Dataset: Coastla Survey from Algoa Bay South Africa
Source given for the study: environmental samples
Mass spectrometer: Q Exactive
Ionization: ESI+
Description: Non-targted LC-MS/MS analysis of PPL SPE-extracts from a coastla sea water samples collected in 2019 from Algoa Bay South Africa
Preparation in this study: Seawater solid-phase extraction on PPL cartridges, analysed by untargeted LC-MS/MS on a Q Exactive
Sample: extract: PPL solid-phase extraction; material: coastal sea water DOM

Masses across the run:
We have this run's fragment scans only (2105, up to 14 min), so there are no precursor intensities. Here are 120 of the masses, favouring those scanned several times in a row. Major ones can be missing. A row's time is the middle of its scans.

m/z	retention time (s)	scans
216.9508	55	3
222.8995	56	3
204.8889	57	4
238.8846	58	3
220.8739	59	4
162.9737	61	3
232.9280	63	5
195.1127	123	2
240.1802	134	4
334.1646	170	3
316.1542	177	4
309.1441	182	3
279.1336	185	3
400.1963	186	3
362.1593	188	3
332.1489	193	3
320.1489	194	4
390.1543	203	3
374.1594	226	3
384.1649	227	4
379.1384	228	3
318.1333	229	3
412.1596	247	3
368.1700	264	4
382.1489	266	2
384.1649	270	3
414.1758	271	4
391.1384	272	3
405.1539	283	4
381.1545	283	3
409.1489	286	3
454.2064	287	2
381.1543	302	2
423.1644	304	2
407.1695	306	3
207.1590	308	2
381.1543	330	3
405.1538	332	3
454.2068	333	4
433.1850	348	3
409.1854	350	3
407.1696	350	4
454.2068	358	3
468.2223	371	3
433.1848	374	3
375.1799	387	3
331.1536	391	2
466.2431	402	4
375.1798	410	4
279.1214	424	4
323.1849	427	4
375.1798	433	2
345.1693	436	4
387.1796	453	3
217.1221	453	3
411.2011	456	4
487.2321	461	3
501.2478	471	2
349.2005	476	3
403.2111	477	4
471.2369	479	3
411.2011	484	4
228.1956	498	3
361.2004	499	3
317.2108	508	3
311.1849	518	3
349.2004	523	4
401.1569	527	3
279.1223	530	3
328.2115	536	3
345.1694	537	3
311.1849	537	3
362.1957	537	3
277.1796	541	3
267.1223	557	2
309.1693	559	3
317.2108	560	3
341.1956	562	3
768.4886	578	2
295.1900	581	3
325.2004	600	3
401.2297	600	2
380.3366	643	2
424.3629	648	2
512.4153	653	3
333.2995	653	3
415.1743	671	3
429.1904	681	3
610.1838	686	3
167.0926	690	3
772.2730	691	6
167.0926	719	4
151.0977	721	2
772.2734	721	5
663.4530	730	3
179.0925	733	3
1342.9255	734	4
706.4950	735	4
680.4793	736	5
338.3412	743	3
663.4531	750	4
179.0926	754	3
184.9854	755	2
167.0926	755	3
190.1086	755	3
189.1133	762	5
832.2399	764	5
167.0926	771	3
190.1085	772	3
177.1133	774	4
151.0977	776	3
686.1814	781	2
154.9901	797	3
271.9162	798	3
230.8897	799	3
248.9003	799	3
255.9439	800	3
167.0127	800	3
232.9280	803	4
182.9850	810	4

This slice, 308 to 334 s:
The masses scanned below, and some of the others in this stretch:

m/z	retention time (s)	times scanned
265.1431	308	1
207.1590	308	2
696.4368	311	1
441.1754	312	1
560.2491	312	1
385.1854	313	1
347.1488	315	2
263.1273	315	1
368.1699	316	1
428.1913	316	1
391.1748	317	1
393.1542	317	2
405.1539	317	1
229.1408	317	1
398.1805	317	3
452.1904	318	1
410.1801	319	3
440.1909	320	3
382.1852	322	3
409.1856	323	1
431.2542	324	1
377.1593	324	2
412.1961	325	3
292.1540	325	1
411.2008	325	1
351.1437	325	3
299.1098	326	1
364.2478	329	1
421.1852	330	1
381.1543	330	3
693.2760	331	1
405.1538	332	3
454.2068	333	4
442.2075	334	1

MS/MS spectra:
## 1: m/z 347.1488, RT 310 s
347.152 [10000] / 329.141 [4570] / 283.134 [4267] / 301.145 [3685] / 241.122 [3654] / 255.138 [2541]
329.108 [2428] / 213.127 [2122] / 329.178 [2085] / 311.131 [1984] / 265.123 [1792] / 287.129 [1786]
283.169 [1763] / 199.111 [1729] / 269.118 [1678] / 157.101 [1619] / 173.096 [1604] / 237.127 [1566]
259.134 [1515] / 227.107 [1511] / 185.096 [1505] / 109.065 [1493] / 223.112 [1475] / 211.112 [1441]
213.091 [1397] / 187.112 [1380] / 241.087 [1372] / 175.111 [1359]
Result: Precursor loses CH2O2 to 301.145, C2H4O2 to 287.129, CH2O2 + H2O to 283.134, C6H10O5 to 185.096. Small ions: 157.101 C12H13+, 109.065 C7H9O+. No confident formula. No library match.

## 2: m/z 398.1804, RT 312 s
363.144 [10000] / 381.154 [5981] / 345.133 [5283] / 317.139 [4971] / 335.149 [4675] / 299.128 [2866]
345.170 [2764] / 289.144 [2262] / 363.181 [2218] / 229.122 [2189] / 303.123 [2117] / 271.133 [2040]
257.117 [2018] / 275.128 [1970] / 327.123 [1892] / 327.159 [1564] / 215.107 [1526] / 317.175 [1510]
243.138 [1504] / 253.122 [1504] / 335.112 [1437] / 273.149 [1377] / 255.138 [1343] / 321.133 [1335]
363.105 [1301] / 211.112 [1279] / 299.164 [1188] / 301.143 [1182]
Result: Likely formula C19H24O8 ([M+NH4]+, ion C19H28NO8+).
Assigned peaks: 363.144: C19H23O7+ (H2O + NH3 lost); 345.133: C19H21O6+ (2 H2O + NH3 lost); 335.149: C18H23O6+ (CH5NO2 lost); 335.112: C17H19O7+; 327.123: C19H19O5+; 321.133: C17H21O6+ (C2H7NO2 lost); 317.139: C18H21O5+; 303.123: C17H19O5+; 301.143: C18H21O4+; 299.128: C18H19O4+; 289.144: C17H21O4+; 275.128: C16H19O4+; 273.149: C17H21O3+; 271.133: C17H19O3+; 257.117: C16H17O3+; 255.138: C17H19O2+; 253.122: C17H17O2+; 243.138: C16H19O2+; 229.122: C15H17O2+; 215.107: C14H15O2+; 211.112: C15H15O+

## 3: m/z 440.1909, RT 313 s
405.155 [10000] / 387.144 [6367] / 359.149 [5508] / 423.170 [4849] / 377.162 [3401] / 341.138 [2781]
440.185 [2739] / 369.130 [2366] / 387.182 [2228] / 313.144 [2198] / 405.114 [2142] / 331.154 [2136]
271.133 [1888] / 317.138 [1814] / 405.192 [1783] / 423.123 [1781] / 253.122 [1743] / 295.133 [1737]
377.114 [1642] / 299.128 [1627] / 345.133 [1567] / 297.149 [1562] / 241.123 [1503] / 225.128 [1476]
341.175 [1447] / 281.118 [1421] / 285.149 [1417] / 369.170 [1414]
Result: Likely formula C21H26O9 ([M+NH4]+, ion C21H30NO9+).
Assigned peaks: 405.155: C21H25O8+ (H2O + NH3 lost); 387.144: C21H23O7+ (2 H2O + NH3 lost); 359.149: C20H23O6+; 345.133: C19H21O6+; 341.138: C20H21O5+; 331.154: C19H23O5+; 317.138: C18H21O5+; 313.144: C19H21O4+; 299.128: C18H19O4+; 297.149: C19H21O3+; 295.133: C19H19O3+; 285.149: C18H21O3+; 281.118: C18H17O3+; 271.133: C17H19O3+; 241.123: C16H17O2+; 225.128: C16H17O+

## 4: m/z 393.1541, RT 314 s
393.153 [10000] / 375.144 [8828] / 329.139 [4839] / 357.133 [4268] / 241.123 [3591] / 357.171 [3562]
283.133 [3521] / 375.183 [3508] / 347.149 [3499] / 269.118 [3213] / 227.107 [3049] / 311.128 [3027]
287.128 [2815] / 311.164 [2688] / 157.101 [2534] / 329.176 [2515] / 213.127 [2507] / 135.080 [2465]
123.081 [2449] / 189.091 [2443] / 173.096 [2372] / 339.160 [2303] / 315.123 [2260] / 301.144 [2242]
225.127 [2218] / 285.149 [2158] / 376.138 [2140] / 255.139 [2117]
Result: The ion is C20H25O8+.
Assigned peaks: 393.153: precursor; 375.144: C20H23O7+ (H2O lost); 357.133: C20H21O6+ (2 H2O lost); 347.149: C19H23O6+ (CH2O2 lost); 329.139: C19H21O5+ (CH2O2 + H2O lost); 315.123: C18H19O5+ (C2H6O3 lost); 311.128: C19H19O4+; 301.144: C18H21O4+ (C2H4O4 lost); 287.128: C17H19O4+; 285.149: C18H21O3+; 283.133: C18H19O3+; 269.118: C17H17O3+; 255.139: C17H19O2+; 241.123: C16H17O2+; 227.107: C15H15O2+; 225.127: C16H17O+; 213.127: C15H17O+; 189.091: C12H13O2+; 173.096: C12H13O+; 157.101: C12H13+; 123.081: C8H11O+

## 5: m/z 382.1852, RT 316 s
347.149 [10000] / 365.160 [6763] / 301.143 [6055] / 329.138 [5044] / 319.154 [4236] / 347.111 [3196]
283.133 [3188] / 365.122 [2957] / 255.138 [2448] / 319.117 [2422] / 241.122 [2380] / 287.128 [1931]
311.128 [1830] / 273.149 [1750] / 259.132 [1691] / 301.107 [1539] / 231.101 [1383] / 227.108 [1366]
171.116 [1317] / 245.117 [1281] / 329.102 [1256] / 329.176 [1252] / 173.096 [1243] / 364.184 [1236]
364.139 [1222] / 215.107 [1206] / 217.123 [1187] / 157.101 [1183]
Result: Likely formula C19H24O7 ([M+NH4]+, ion C19H28NO7+).
Assigned peaks: 365.160: C19H25O7+ (NH3 lost); 347.149: C19H23O6+ (H2O + NH3 lost); 329.138: C19H21O5+ (2 H2O + NH3 lost); 319.154: C18H23O5+ (CH5NO2 lost); 319.117: C17H19O6+; 311.128: C19H19O4+; 301.143: C18H21O4+; 301.107: C17H17O5+; 287.128: C17H19O4+; 283.133: C18H19O3+; 273.149: C17H21O3+; 259.132: C16H19O3+; 255.138: C17H19O2+; 241.122: C16H17O2+; 217.123: C14H17O2+; 215.107: C14H15O2+; 173.096: C12H13O+; 171.116: C13H15+; 157.101: C12H13+

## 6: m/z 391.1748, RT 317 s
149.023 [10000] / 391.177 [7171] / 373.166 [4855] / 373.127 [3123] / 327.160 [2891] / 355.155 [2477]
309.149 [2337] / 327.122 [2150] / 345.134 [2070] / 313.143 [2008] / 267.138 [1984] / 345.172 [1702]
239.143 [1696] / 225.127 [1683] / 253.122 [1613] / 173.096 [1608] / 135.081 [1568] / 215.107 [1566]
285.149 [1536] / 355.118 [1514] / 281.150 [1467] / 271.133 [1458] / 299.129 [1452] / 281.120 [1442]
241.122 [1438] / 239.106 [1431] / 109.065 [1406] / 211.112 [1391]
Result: Likely formula C21H26O7 ([M+H]+, ion C21H27O7+).
Assigned peaks: 391.177: precursor; 373.166: C21H25O6+ (H2O lost); 355.155: C21H23O5+ (2 H2O lost); 345.134: C19H21O6+ (C2H6O lost); 327.160: C20H23O4+ (CH2O2 + H2O lost); 327.122: C19H19O5+; 313.143: C19H21O4+ (C2H6O3 lost); 309.149: C20H21O3+; 299.129: C18H19O4+ (C3H8O3 lost); 285.149: C18H21O3+; 271.133: C17H19O3+; 267.138: C18H19O2+; 253.122: C17H17O2+; 241.122: C16H17O2+; 239.143: C17H19O+; 239.106: C16H15O2+; 225.127: C16H17O+; 215.107: C14H15O2+; 211.112: C15H15O+; 173.096: C12H13O+; 149.023: C8H5O3+; 109.065: C7H9O+

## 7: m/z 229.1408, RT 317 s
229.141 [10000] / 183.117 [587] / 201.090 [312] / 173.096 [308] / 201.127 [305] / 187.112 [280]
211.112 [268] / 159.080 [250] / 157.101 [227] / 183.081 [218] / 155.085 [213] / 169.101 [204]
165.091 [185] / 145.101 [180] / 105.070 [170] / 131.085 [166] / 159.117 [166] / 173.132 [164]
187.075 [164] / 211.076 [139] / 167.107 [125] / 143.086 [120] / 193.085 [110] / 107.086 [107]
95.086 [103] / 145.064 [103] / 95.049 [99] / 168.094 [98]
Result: Ion formula probably C10H22NaO4+. Another ion of the same compound would help confirm this.

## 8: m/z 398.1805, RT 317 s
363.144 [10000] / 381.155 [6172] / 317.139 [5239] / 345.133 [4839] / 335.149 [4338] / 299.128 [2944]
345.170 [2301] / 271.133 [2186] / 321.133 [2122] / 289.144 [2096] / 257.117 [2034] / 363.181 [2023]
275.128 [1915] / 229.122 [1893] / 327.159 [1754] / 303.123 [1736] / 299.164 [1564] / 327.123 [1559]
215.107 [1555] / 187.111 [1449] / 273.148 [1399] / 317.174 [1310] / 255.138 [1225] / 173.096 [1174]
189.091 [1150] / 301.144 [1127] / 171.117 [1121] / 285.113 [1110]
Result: Likely formula C19H24O8 ([M+NH4]+, ion C19H28NO8+).
Assigned peaks: 381.155: C19H25O8+ (NH3 lost); 363.144: C19H23O7+ (H2O + NH3 lost); 345.133: C19H21O6+ (2 H2O + NH3 lost); 335.149: C18H23O6+ (CH5NO2 lost); 327.123: C19H19O5+; 321.133: C17H21O6+ (C2H7NO2 lost); 317.139: C18H21O5+; 303.123: C17H19O5+; 301.144: C18H21O4+; 299.128: C18H19O4+; 289.144: C17H21O4+; 285.113: C17H17O4+; 275.128: C16H19O4+; 273.148: C17H21O3+; 271.133: C17H19O3+; 257.117: C16H17O3+; 255.138: C17H19O2+; 229.122: C15H17O2+; 215.107: C14H15O2+; 189.091: C12H13O2+; 187.111: C13H15O+; 173.096: C12H13O+; 171.117: C13H15+

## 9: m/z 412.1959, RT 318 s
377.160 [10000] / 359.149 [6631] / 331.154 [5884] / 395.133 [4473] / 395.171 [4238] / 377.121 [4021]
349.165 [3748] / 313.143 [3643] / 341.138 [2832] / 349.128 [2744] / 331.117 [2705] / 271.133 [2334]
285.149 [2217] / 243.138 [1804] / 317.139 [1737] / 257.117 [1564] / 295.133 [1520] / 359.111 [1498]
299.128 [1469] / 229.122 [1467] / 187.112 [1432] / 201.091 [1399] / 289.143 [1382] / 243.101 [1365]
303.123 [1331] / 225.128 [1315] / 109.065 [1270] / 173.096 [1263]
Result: Likely formula C20H26O8 ([M+NH4]+, ion C20H30NO8+).
Assigned peaks: 395.171: C20H27O8+ (NH3 lost); 377.160: C20H25O7+ (H2O + NH3 lost); 359.149: C20H23O6+ (2 H2O + NH3 lost); 349.165: C19H25O6+ (CH5NO2 lost); 349.128: C18H21O7+; 341.138: C20H21O5+; 331.154: C19H23O5+; 331.117: C18H19O6+; 317.139: C18H21O5+; 313.143: C19H21O4+; 303.123: C17H19O5+; 299.128: C18H19O4+; 295.133: C19H19O3+; 289.143: C17H21O4+; 285.149: C18H21O3+; 271.133: C17H19O3+; 243.138: C16H19O2+; 229.122: C15H17O2+; 225.128: C16H17O+; 201.091: C13H13O2+; 187.112: C13H15O+; 173.096: C12H13O+; 109.065: C7H9O+

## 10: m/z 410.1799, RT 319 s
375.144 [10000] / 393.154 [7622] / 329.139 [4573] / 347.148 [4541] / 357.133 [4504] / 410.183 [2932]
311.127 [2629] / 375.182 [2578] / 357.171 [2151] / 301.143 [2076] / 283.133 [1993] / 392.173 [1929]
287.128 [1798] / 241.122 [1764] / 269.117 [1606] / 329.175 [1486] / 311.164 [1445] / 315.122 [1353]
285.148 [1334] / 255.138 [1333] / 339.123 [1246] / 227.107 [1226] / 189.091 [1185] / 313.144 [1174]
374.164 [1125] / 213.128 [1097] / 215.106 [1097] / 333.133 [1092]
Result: Likely formula C20H24O8 ([M+NH4]+, ion C20H28NO8+).
Assigned peaks: 410.183: precursor; 393.154: C20H25O8+ (NH3 lost); 375.144: C20H23O7+ (H2O + NH3 lost); 357.133: C20H21O6+ (2 H2O + NH3 lost); 339.123: C20H19O5+; 333.133: C18H21O6+ (C2H7NO2 lost); 329.139: C19H21O5+; 315.122: C18H19O5+; 313.144: C19H21O4+; 311.127: C19H19O4+; 301.143: C18H21O4+; 287.128: C17H19O4+; 285.148: C18H21O3+; 283.133: C18H19O3+; 269.117: C17H17O3+; 255.138: C17H19O2+; 241.122: C16H17O2+; 227.107: C15H15O2+; 215.106: C14H15O2+; 213.128: C15H17O+; 189.091: C12H13O2+

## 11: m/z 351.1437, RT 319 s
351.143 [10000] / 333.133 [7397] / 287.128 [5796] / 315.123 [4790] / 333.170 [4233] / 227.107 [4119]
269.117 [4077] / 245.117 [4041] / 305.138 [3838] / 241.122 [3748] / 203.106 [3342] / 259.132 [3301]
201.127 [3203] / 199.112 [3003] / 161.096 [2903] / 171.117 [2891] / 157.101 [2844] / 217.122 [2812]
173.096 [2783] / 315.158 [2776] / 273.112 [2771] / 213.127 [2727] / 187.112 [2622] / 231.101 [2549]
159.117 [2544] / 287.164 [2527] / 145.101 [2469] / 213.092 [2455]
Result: The ion is C18H23O7+.
Assigned peaks: 351.143: precursor; 333.133: C18H21O6+ (H2O lost); 315.123: C18H19O5+ (2 H2O lost); 305.138: C17H21O5+ (CH2O2 lost); 287.128: C17H19O4+ (CH2O2 + H2O lost); 273.112: C16H17O4+ (C2H6O3 lost); 269.117: C17H17O3+; 259.132: C16H19O3+ (C2H4O4 lost); 245.117: C15H17O3+; 241.122: C16H17O2+; 231.101: C14H15O3+; 227.107: C15H15O2+; 217.122: C14H17O2+; 213.127: C15H17O+; 213.092: C14H13O2+; 203.106: C13H15O2+; 201.127: C14H17O+; 199.112: C14H15O+; 187.112: C13H15O+; 173.096: C12H13O+; 171.117: C13H15+; 161.096: C11H13O+; 159.117: C12H15+; 157.101: C12H13+; 145.101: C11H13+

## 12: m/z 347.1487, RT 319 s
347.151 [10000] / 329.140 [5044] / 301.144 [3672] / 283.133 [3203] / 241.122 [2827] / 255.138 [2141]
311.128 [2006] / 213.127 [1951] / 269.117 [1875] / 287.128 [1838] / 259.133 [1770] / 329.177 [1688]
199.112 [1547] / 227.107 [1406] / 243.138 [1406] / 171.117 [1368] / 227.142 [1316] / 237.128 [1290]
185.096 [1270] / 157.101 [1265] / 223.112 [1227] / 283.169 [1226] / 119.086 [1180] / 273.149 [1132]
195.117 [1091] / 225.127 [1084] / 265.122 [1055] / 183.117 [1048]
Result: The ion is C19H23O6+.
Assigned peaks: 347.151: precursor; 329.140: C19H21O5+ (H2O lost); 311.128: C19H19O4+ (2 H2O lost); 301.144: C18H21O4+ (CH2O2 lost); 287.128: C17H19O4+ (C2H4O2 lost); 283.133: C18H19O3+ (CH2O2 + H2O lost); 273.149: C17H21O3+ (C2H2O3 lost); 269.117: C17H17O3+ (C2H6O3 lost); 265.122: C18H17O2+; 259.133: C16H19O3+ (C3H4O3 lost); 255.138: C17H19O2+ (C2H4O4 lost); 243.138: C16H19O2+; 241.122: C16H17O2+; 237.128: C17H17O+; 227.107: C15H15O2+; 225.127: C16H17O+; 223.112: C16H15O+; 213.127: C15H17O+; 199.112: C14H15O+; 195.117: C15H15+; 185.096: C13H13O+; 183.117: C14H15+; 171.117: C13H15+; 157.101: C12H13+; 119.086: C9H11+

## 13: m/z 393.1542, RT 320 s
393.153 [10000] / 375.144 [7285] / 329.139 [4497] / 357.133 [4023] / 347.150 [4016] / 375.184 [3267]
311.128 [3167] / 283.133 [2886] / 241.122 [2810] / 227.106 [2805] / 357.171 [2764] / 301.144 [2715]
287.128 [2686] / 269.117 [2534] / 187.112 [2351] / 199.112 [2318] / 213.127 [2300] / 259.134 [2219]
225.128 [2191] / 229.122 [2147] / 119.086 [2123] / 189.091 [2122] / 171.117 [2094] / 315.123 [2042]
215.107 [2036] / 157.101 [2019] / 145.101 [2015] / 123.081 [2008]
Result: The ion is C20H25O8+.
Assigned peaks: 393.153: precursor; 375.144: C20H23O7+ (H2O lost); 357.133: C20H21O6+ (2 H2O lost); 347.150: C19H23O6+ (CH2O2 lost); 329.139: C19H21O5+ (CH2O2 + H2O lost); 315.123: C18H19O5+ (C2H6O3 lost); 311.128: C19H19O4+; 301.144: C18H21O4+ (C2H4O4 lost); 287.128: C17H19O4+; 283.133: C18H19O3+; 269.117: C17H17O3+; 259.134: C16H19O3+; 241.122: C16H17O2+; 229.122: C15H17O2+; 227.106: C15H15O2+; 225.128: C16H17O+; 215.107: C14H15O2+; 213.127: C15H17O+; 199.112: C14H15O+; 189.091: C12H13O2+; 187.112: C13H15O+; 171.117: C13H15+; 157.101: C12H13+; 145.101: C11H13+; 123.081: C8H11O+; 119.086: C9H11+

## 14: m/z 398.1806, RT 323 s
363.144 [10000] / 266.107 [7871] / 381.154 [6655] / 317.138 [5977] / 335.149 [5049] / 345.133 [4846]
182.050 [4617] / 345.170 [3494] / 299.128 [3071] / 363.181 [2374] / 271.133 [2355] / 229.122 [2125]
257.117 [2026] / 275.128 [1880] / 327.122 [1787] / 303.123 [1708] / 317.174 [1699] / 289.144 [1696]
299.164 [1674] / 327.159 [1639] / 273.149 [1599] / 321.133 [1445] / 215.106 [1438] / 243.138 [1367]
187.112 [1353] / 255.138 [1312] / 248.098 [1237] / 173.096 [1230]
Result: Likely formula C19H24O8 ([M+NH4]+, ion C19H28NO8+).
Assigned peaks: 381.154: C19H25O8+ (NH3 lost); 363.144: C19H23O7+ (H2O + NH3 lost); 345.133: C19H21O6+ (2 H2O + NH3 lost); 335.149: C18H23O6+ (CH5NO2 lost); 327.122: C19H19O5+; 321.133: C17H21O6+ (C2H7NO2 lost); 317.138: C18H21O5+; 303.123: C17H19O5+; 299.128: C18H19O4+; 289.144: C17H21O4+; 275.128: C16H19O4+; 273.149: C17H21O3+; 271.133: C17H19O3+; 257.117: C16H17O3+; 255.138: C17H19O2+; 243.138: C16H19O2+; 229.122: C15H17O2+; 215.106: C14H15O2+; 187.112: C13H15O+; 173.096: C12H13O+

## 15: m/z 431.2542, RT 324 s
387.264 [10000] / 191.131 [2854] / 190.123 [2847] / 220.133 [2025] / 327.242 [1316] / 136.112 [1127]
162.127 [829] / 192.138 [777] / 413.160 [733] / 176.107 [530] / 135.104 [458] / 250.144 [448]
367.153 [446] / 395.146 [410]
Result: Small ions: 136.112 C9H14N+. Tentative formulas, best first: C24H35N2O5+ 0.20. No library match.

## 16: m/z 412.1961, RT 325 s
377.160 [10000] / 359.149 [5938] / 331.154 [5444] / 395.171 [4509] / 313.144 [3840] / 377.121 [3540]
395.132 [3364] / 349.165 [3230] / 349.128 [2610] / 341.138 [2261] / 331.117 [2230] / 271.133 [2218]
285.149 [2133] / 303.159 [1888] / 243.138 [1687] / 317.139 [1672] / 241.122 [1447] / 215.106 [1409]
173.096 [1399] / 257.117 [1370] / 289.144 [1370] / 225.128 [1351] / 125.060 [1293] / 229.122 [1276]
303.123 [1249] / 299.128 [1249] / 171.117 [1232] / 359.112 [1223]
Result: Likely formula C20H26O8 ([M+NH4]+, ion C20H30NO8+).
Assigned peaks: 395.171: C20H27O8+ (NH3 lost); 377.160: C20H25O7+ (H2O + NH3 lost); 359.149: C20H23O6+ (2 H2O + NH3 lost); 349.165: C19H25O6+ (CH5NO2 lost); 349.128: C18H21O7+; 341.138: C20H21O5+; 331.154: C19H23O5+; 331.117: C18H19O6+; 317.139: C18H21O5+; 313.144: C19H21O4+; 303.159: C18H23O4+; 303.123: C17H19O5+; 299.128: C18H19O4+; 289.144: C17H21O4+; 285.149: C18H21O3+; 271.133: C17H19O3+; 243.138: C16H19O2+; 229.122: C15H17O2+; 225.128: C16H17O+; 215.106: C14H15O2+; 173.096: C12H13O+; 171.117: C13H15+; 125.060: C7H9O2+

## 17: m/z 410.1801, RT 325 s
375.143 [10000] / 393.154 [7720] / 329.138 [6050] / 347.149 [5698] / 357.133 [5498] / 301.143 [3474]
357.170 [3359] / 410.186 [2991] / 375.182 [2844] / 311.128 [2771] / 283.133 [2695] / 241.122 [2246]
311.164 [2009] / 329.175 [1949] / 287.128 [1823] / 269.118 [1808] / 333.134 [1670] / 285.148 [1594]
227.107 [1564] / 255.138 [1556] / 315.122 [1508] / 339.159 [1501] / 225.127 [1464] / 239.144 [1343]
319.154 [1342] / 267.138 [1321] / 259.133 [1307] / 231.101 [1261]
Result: Likely formula C20H24O8 ([M+NH4]+, ion C20H28NO8+).
Assigned peaks: 410.186: precursor; 393.154: C20H25O8+ (NH3 lost); 375.143: C20H23O7+ (H2O + NH3 lost); 357.133: C20H21O6+ (2 H2O + NH3 lost); 347.149: C19H23O6+ (CH5NO2 lost); 333.134: C18H21O6+ (C2H7NO2 lost); 329.138: C19H21O5+; 319.154: C18H23O5+ (C2H5NO3 lost); 315.122: C18H19O5+; 311.128: C19H19O4+; 301.143: C18H21O4+; 287.128: C17H19O4+; 285.148: C18H21O3+; 283.133: C18H19O3+; 269.118: C17H17O3+; 267.138: C18H19O2+; 259.133: C16H19O3+; 255.138: C17H19O2+; 241.122: C16H17O2+; 239.144: C17H19O+; 231.101: C14H15O3+; 227.107: C15H15O2+; 225.127: C16H17O+

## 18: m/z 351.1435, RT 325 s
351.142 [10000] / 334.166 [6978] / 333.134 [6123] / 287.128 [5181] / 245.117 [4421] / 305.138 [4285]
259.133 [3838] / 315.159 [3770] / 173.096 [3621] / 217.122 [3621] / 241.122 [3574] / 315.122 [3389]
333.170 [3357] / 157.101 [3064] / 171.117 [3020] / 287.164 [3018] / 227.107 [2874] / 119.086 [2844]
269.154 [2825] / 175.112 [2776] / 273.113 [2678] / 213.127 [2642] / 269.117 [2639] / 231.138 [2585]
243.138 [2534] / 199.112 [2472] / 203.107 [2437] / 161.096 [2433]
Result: Likely formula C18H22O7 ([M+H]+, ion C18H23O7+).
Ranked candidates for C18H22O7 [M+H]+: CCc1oc(=O)cc2c1CC1OC(=O)C3(C)C(O)C(O)C(O)C2(C)C13, p=0.08; CC1C(=O)OC2CC34C5CC(C(C)(C)C)C3C(=O)OC4(C(=O)O5)C21O, p=0.03; none of these, p=0.89
Assigned peaks: 351.142: precursor; 333.134: C18H21O6+ (H2O lost); 315.122: C18H19O5+ (2 H2O lost); 305.138: C17H21O5+ (CH2O2 lost); 287.128: C17H19O4+ (CH2O2 + H2O lost); 273.113: C16H17O4+ (C2H6O3 lost); 269.117: C17H17O3+; 259.133: C16H19O3+ (C2H4O4 lost); 245.117: C15H17O3+; 243.138: C16H19O2+; 231.138: C15H19O2+; 227.107: C15H15O2+; 217.122: C14H17O2+; 213.127: C15H17O+; 203.107: C13H15O2+; 199.112: C14H15O+; 175.112: C12H15O+; 173.096: C12H13O+; 171.117: C13H15+; 161.096: C11H13O+; 157.101: C12H13+; 119.086: C9H11+

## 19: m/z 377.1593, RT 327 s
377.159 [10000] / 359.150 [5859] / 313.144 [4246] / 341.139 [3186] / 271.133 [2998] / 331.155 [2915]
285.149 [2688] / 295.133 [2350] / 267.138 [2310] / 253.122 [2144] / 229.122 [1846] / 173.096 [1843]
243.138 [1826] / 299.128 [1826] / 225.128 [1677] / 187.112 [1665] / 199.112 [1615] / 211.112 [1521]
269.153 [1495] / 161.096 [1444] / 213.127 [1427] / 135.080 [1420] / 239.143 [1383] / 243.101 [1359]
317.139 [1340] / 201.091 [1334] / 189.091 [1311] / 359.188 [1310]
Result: The ion is C20H25O7+.
Assigned peaks: 377.159: precursor; 359.150: C20H23O6+ (H2O lost); 341.139: C20H21O5+ (2 H2O lost); 331.155: C19H23O5+ (CH2O2 lost); 317.139: C18H21O5+ (C2H4O2 lost); 313.144: C19H21O4+ (CH2O2 + H2O lost); 299.128: C18H19O4+ (C2H6O3 lost); 295.133: C19H19O3+; 285.149: C18H21O3+ (C2H4O4 lost); 271.133: C17H19O3+; 269.153: C18H21O2+; 267.138: C18H19O2+; 253.122: C17H17O2+; 243.138: C16H19O2+; 243.101: C15H15O3+; 239.143: C17H19O+; 229.122: C15H17O2+; 225.128: C16H17O+; 213.127: C15H17O+; 211.112: C15H15O+; 201.091: C13H13O2+; 199.112: C14H15O+; 189.091: C12H13O2+; 187.112: C13H15O+; 173.096: C12H13O+; 161.096: C11H13O+

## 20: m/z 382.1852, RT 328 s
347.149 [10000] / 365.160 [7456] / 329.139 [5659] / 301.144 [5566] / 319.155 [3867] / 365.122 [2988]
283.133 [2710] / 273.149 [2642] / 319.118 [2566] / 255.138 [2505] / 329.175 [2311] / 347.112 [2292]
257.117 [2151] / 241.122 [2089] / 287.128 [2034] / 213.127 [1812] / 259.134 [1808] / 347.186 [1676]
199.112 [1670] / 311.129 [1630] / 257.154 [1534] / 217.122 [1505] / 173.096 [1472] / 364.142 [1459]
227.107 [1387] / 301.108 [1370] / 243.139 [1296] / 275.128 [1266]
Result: Likely formula C19H24O7 ([M+NH4]+, ion C19H28NO7+).
Assigned peaks: 365.160: C19H25O7+ (NH3 lost); 347.149: C19H23O6+ (H2O + NH3 lost); 329.139: C19H21O5+ (2 H2O + NH3 lost); 319.155: C18H23O5+ (CH5NO2 lost); 319.118: C17H19O6+; 311.129: C19H19O4+; 301.144: C18H21O4+; 301.108: C17H17O5+; 287.128: C17H19O4+; 283.133: C18H19O3+; 275.128: C16H19O4+; 273.149: C17H21O3+; 259.134: C16H19O3+; 257.154: C17H21O2+; 257.117: C16H17O3+; 255.138: C17H19O2+; 243.139: C16H19O2+; 241.122: C16H17O2+; 217.122: C14H17O2+; 213.127: C15H17O+; 199.112: C14H15O+; 173.096: C12H13O+

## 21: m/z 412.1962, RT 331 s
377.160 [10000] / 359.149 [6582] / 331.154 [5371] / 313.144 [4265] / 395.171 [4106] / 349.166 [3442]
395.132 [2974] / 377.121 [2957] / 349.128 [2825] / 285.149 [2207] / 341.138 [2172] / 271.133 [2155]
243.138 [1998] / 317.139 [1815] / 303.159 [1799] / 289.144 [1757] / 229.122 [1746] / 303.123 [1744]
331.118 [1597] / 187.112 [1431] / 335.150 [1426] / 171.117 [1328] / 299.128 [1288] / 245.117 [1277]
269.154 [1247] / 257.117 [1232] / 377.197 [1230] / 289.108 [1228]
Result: Likely formula C20H26O8 ([M+NH4]+, ion C20H30NO8+).
Assigned peaks: 395.171: C20H27O8+ (NH3 lost); 377.160: C20H25O7+ (H2O + NH3 lost); 359.149: C20H23O6+ (2 H2O + NH3 lost); 349.166: C19H25O6+ (CH5NO2 lost); 349.128: C18H21O7+; 341.138: C20H21O5+; 335.150: C18H23O6+ (C2H7NO2 lost); 331.154: C19H23O5+; 331.118: C18H19O6+; 317.139: C18H21O5+; 313.144: C19H21O4+; 303.159: C18H23O4+; 303.123: C17H19O5+; 299.128: C18H19O4+; 289.144: C17H21O4+; 285.149: C18H21O3+; 271.133: C17H19O3+; 269.154: C18H21O2+; 245.117: C15H17O3+; 243.138: C16H19O2+; 229.122: C15H17O2+; 187.112: C13H15O+; 171.117: C13H15+

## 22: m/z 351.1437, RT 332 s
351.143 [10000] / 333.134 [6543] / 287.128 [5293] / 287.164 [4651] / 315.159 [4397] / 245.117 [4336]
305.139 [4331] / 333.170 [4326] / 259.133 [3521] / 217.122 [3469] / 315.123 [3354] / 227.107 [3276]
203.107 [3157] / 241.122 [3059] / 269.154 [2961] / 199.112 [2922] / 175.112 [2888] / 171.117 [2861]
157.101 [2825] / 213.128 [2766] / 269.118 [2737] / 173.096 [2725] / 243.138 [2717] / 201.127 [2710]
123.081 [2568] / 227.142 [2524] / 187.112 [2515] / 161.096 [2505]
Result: Likely formula C18H22O7 ([M+H]+, ion C18H23O7+).
Assigned peaks: 351.143: precursor; 333.134: C18H21O6+ (H2O lost); 315.123: C18H19O5+ (2 H2O lost); 305.139: C17H21O5+ (CH2O2 lost); 287.128: C17H19O4+ (CH2O2 + H2O lost); 269.118: C17H17O3+; 259.133: C16H19O3+ (C2H4O4 lost); 243.138: C16H19O2+; 241.122: C16H17O2+; 227.107: C15H15O2+; 217.122: C14H17O2+; 213.128: C15H17O+; 203.107: C13H15O2+; 201.127: C14H17O+; 199.112: C14H15O+; 187.112: C13H15O+; 175.112: C12H15O+; 173.096: C12H13O+; 171.117: C13H15+; 161.096: C11H13O+; 157.101: C12H13+; 123.081: C8H11O+

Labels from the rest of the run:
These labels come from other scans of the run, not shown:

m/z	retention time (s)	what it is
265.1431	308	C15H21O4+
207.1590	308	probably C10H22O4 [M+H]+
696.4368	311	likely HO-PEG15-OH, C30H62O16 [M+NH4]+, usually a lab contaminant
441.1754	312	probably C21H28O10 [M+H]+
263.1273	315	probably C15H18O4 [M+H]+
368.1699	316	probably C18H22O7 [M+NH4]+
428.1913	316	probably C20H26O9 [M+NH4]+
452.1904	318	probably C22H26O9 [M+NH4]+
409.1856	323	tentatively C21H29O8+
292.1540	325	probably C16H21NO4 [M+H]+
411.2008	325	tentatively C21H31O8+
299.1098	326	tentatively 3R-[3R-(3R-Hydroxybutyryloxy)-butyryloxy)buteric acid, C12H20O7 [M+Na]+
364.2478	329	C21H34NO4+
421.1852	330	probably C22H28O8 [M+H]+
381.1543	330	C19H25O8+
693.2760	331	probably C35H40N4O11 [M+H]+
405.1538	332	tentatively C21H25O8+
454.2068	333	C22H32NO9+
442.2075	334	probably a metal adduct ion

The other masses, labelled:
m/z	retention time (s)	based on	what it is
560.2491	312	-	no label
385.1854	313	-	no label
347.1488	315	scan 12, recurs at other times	C19H23O6+ (perhaps background, or a peak's tail)
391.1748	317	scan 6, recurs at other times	probably C21H26O7 [M+H]+ (perhaps background, or a peak's tail)
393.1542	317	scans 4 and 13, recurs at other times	C20H25O8+ (perhaps background, or a peak's tail)
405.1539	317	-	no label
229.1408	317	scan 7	tentatively C10H22NaO4+
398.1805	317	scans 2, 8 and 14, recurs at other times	probably C19H24O8 [M+NH4]+ (perhaps background, or a peak's tail)
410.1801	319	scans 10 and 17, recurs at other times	probably C20H24O8 [M+NH4]+ (perhaps background, or a peak's tail)
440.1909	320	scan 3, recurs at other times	probably C21H26O9 [M+NH4]+ (perhaps background, or a peak's tail)
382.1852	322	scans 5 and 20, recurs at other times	probably C19H24O7 [M+NH4]+ (perhaps background, or a peak's tail)
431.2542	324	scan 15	no label
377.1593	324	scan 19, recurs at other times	C20H25O7+ (perhaps background, or a peak's tail)
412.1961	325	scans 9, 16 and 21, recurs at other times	probably C20H26O8 [M+NH4]+ (perhaps background, or a peak's tail)
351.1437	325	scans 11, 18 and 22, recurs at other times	probably C18H22O7 [M+H]+ (perhaps background, or a peak's tail)